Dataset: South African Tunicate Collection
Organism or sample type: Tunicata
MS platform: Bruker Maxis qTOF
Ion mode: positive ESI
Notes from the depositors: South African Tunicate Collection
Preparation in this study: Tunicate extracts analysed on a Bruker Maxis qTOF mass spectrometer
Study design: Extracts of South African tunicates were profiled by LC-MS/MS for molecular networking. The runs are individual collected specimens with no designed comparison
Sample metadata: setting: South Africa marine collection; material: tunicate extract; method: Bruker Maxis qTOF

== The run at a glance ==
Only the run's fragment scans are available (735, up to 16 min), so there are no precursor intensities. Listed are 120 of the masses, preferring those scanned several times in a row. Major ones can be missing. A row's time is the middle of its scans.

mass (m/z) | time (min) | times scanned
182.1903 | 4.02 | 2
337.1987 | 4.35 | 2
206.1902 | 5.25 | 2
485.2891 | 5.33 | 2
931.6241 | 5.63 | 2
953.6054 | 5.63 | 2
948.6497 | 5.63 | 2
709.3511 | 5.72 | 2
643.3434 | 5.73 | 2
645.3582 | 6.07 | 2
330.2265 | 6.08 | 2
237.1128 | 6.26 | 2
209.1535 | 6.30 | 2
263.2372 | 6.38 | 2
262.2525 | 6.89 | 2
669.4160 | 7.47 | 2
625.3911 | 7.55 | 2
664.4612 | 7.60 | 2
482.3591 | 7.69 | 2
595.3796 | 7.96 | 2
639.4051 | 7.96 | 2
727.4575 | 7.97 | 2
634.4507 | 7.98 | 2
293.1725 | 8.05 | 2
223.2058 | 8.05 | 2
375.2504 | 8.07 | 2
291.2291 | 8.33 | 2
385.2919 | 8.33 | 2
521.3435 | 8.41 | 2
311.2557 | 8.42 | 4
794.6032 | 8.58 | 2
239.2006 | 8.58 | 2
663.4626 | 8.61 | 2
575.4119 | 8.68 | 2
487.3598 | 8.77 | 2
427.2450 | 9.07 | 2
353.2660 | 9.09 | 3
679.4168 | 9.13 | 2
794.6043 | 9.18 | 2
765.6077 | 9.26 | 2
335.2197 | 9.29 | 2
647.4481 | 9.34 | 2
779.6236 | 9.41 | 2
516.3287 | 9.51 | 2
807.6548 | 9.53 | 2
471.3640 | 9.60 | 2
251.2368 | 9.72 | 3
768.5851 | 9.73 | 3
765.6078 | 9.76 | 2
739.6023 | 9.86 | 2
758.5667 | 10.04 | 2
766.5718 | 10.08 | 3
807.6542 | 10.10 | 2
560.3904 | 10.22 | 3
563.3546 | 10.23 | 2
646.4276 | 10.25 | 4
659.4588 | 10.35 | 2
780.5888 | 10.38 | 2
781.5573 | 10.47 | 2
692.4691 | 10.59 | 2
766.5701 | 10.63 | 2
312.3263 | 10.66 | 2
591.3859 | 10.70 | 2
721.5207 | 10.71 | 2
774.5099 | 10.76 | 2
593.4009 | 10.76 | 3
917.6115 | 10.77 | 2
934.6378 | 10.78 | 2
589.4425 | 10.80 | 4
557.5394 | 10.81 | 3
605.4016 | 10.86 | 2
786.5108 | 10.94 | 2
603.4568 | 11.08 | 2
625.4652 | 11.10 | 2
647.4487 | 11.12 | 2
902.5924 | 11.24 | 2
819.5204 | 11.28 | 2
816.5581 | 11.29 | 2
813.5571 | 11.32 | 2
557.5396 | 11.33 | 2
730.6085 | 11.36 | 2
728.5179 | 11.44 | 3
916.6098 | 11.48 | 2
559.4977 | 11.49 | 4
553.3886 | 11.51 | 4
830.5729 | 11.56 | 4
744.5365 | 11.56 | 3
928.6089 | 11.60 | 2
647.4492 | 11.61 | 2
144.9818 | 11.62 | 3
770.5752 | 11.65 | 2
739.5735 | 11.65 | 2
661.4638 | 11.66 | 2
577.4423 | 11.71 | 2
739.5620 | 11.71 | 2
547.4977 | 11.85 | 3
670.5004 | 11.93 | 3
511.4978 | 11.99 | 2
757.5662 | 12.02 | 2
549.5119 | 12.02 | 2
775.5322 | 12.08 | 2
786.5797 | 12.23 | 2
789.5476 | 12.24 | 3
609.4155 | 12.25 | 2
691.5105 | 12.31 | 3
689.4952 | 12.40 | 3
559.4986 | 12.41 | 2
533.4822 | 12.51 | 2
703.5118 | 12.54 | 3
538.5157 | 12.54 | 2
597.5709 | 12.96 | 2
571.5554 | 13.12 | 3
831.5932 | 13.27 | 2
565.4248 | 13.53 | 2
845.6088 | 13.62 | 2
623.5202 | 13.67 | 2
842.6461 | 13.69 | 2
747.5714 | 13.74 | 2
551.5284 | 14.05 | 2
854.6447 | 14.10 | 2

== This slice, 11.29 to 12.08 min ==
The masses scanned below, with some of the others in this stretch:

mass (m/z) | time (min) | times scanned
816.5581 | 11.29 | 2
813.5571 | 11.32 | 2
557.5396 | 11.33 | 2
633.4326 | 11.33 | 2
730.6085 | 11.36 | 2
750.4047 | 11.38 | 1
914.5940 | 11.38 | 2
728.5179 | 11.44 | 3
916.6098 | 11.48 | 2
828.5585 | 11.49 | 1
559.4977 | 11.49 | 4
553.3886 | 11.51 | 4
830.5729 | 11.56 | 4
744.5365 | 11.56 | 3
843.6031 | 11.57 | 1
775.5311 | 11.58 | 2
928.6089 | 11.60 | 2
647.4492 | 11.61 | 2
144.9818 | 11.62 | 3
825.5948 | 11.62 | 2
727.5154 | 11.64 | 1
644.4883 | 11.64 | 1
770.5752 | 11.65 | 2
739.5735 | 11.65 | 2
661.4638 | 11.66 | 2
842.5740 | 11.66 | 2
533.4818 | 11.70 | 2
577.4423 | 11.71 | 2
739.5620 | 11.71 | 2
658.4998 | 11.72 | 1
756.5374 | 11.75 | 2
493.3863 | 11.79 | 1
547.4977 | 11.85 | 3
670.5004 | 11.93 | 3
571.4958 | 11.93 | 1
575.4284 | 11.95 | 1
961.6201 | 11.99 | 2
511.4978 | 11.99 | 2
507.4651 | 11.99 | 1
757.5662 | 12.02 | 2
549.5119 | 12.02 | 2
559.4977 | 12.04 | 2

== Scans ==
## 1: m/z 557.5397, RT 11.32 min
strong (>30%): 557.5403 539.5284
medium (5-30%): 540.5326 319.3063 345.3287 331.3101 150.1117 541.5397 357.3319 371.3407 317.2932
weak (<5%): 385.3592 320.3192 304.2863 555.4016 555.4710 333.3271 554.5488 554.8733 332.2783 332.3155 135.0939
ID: Neutral losses: H2O to 539.5284. Small ions: 150.1117 C6H16NO3+.

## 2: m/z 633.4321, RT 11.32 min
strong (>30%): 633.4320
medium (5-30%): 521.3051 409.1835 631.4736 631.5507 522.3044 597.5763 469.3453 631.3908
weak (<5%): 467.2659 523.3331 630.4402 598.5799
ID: Tentative composition C35H62NaO8+. This scan alone may not settle the call.

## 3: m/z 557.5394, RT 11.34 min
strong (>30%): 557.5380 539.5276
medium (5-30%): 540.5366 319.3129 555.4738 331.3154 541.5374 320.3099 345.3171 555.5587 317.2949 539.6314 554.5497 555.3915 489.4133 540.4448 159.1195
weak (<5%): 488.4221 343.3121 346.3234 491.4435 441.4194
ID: Neutral losses: H2O to 539.5276. Ranked ion formulas (unconfirmed): C37H69N2O+, score 0.80. Top candidate: [M+H]+ of C37H68N2O. Under C37H69N2O+: fragments: 539.5276 C37H67N2+, 441.4194 C30H53N2+, 345.3171 C24H41O+, 343.3121 C23H39N2+, 319.3129 C21H39N2+, 317.2949 C21H37N2+.

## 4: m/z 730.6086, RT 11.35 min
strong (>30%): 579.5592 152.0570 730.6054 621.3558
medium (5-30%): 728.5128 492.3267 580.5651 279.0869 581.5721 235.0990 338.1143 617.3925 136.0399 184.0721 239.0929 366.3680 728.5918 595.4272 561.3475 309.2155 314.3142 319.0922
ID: Unknown.

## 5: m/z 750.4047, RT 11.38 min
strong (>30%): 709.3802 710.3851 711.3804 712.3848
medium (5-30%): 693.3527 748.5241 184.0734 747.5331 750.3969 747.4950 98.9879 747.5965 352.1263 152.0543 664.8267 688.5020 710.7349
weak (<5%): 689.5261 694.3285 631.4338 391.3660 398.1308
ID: Ranked ion formulas (unconfirmed): C37H61NNaO13+, score 0.09.

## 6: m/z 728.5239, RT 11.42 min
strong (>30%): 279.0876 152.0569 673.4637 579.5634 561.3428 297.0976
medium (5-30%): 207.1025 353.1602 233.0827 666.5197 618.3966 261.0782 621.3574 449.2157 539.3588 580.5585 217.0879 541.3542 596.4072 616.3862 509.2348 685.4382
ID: Ranked ion formulas (unconfirmed): C40H75NO8P+, score 0.24.

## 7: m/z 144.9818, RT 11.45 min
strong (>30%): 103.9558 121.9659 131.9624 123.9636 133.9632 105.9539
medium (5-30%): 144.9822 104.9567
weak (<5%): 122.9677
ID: Reads as inorganic or metal-containing ion. Confidence 0.80.

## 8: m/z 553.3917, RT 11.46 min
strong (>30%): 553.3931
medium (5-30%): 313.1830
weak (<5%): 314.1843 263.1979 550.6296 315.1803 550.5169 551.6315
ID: C30H58NaO5S+; most likely C30H58O5S as [M+Na]+. No structure assigned. Confidence 0.71.
Fragment ions: 553.3931 = C30H58NaO5S+ (precursor) | 263.1979 = C15H28NaO2+
Possible structures for C30H58O5S [M+Na]+ (probability): Didodecyl 3,3'-sulphinylbispropionate, CCCCCCCCCCCCOC(=O)CC[S+]([O-])CCC(=O)OCCCCCCCCCCCC: 37% | not listed: 63%

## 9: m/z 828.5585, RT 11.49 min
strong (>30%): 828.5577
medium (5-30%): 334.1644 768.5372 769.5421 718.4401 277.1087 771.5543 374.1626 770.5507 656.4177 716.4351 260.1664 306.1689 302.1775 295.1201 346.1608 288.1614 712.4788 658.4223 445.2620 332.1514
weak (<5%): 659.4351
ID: A weak lead: PC 38:6, C46H80NO8P, [M+Na]+. This ion alone may not settle the call. Confidence 0.56.
Fragment ions: 828.5577 = C46H80NNaO8P+ (precursor) | 332.1514 = C18H22NO5+ | 288.1614 = C17H22NO3+ | 277.1087 = C15H17O5+ | 260.1664 = C16H22NO2+

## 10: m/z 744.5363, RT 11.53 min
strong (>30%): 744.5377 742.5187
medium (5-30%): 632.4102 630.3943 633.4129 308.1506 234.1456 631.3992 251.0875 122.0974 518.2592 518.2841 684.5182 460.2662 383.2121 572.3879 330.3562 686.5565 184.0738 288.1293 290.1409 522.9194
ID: Neutral losses: C2H4O2 to 684.5182. Small ions: 122.0974 C8H12N+.

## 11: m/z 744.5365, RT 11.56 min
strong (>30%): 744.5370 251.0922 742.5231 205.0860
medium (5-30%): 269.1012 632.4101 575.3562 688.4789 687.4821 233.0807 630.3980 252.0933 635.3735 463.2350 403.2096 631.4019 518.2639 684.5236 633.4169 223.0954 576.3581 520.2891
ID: Neutral losses: C4H8 to 688.4789. Ranked ion formulas (unconfirmed): C42H75NNaO8+, score 0.10.

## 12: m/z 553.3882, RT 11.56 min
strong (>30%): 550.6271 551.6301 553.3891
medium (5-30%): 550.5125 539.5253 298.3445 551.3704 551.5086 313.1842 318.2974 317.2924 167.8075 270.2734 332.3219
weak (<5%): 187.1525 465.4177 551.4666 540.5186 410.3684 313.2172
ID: Tentative composition C30H58NaO5S+. This scan alone may not settle the call. Much of the strong signal is not assigned to this ion.

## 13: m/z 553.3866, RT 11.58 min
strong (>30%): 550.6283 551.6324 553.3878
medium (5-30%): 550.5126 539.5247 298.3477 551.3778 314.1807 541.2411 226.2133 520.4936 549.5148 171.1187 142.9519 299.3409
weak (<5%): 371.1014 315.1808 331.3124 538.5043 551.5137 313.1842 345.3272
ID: Tentative composition C30H58NaO5S+. This scan alone may not settle the call. Much of the strong signal is not assigned to this ion.

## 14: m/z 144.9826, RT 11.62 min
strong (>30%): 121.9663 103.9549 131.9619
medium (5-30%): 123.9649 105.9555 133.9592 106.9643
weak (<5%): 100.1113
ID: Reads as inorganic or metal-containing ion. Confidence 0.80.

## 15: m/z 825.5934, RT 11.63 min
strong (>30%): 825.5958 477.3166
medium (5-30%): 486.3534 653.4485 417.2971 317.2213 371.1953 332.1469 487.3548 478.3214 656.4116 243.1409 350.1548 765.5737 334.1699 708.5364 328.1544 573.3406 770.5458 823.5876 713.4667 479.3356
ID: Neutral losses: C2H4O2 to 765.5737.

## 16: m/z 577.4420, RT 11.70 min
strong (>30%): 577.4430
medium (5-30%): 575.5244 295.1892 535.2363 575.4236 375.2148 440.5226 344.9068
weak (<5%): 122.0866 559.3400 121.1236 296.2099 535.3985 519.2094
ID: Tentative composition C35H61O6+. This scan alone may not settle the call.

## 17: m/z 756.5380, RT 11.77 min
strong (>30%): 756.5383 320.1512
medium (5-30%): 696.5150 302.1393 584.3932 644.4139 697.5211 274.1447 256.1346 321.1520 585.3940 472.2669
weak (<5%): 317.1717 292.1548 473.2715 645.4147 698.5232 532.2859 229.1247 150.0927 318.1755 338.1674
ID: Neutral losses: C2H4O2 to 696.5150. Small ions: 150.0927 C9H12NO+.

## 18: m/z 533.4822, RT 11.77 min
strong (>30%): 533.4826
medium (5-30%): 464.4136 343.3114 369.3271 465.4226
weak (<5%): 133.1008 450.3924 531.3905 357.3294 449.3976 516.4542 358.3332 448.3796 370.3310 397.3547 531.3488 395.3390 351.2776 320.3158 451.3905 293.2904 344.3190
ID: Neutral losses: NH3 to 516.4542, C5H8 to 465.4226. Ranked ion formulas (unconfirmed): C37H61N2+, score 0.81; C32H61N4O2+, score 0.09. Top candidate: [M+H]+ of C37H60N2. Under C37H61N2+: peaks explained: 516.4542 C37H58N+, 465.4226 C32H53N2+, 369.3271 C25H41N2+, 357.3294 C24H41N2+, 351.2776 C24H35N2+, 343.3114 C23H39N2+, 133.1008 C10H13+.

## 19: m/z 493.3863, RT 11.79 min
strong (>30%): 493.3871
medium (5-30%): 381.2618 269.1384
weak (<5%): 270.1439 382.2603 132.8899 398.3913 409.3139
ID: C28H54NaO5+; most likely C28H54O5 as [M+Na]+. No structure assigned.

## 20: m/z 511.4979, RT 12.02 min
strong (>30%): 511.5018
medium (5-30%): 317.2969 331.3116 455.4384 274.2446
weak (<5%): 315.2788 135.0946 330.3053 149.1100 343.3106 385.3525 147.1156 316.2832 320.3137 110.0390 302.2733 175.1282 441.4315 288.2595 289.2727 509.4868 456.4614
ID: Neutral losses: C4H8 to 455.4384. Ranked ion formulas (unconfirmed): C35H63N2+, score 0.22.

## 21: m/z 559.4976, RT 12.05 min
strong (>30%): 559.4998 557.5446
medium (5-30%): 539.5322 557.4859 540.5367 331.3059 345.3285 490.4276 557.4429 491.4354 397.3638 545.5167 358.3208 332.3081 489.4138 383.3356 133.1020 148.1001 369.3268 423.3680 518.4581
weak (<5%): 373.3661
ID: Neutral losses: C5H8 to 491.4354. Small ions: 133.1020 C10H13+.

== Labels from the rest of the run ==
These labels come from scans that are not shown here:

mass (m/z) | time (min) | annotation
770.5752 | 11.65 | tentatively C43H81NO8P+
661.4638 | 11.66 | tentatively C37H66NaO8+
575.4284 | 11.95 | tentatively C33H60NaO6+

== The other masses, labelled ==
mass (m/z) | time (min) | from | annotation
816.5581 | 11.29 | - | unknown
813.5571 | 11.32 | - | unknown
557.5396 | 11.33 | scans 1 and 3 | unknown
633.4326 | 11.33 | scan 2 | tentatively C35H62NaO8+
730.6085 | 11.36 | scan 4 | unknown
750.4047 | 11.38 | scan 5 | unknown
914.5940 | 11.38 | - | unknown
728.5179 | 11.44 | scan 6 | unknown
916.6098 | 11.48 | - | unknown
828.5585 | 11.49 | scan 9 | tentatively PC 38:6, C46H80NO8P [M+Na]+
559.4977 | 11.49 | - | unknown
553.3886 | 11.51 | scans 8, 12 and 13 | probably C30H58O5S [M+Na]+
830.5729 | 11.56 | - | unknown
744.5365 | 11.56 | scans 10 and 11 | unknown
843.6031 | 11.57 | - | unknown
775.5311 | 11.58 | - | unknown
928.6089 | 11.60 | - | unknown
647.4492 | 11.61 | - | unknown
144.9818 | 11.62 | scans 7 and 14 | probably an inorganic or metal-containing ion
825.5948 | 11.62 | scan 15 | unknown
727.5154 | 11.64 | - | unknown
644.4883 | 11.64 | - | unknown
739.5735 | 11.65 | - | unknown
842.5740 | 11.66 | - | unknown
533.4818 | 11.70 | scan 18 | unknown
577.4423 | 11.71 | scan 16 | tentatively C35H61O6+
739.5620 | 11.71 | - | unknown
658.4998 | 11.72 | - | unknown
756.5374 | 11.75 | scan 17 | unknown
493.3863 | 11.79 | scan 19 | probably C28H54O5 [M+Na]+
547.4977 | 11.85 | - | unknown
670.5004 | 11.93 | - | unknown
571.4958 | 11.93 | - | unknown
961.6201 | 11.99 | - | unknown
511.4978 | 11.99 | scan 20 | unknown
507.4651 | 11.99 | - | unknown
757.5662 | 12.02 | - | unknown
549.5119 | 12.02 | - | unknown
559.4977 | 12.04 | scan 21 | unknown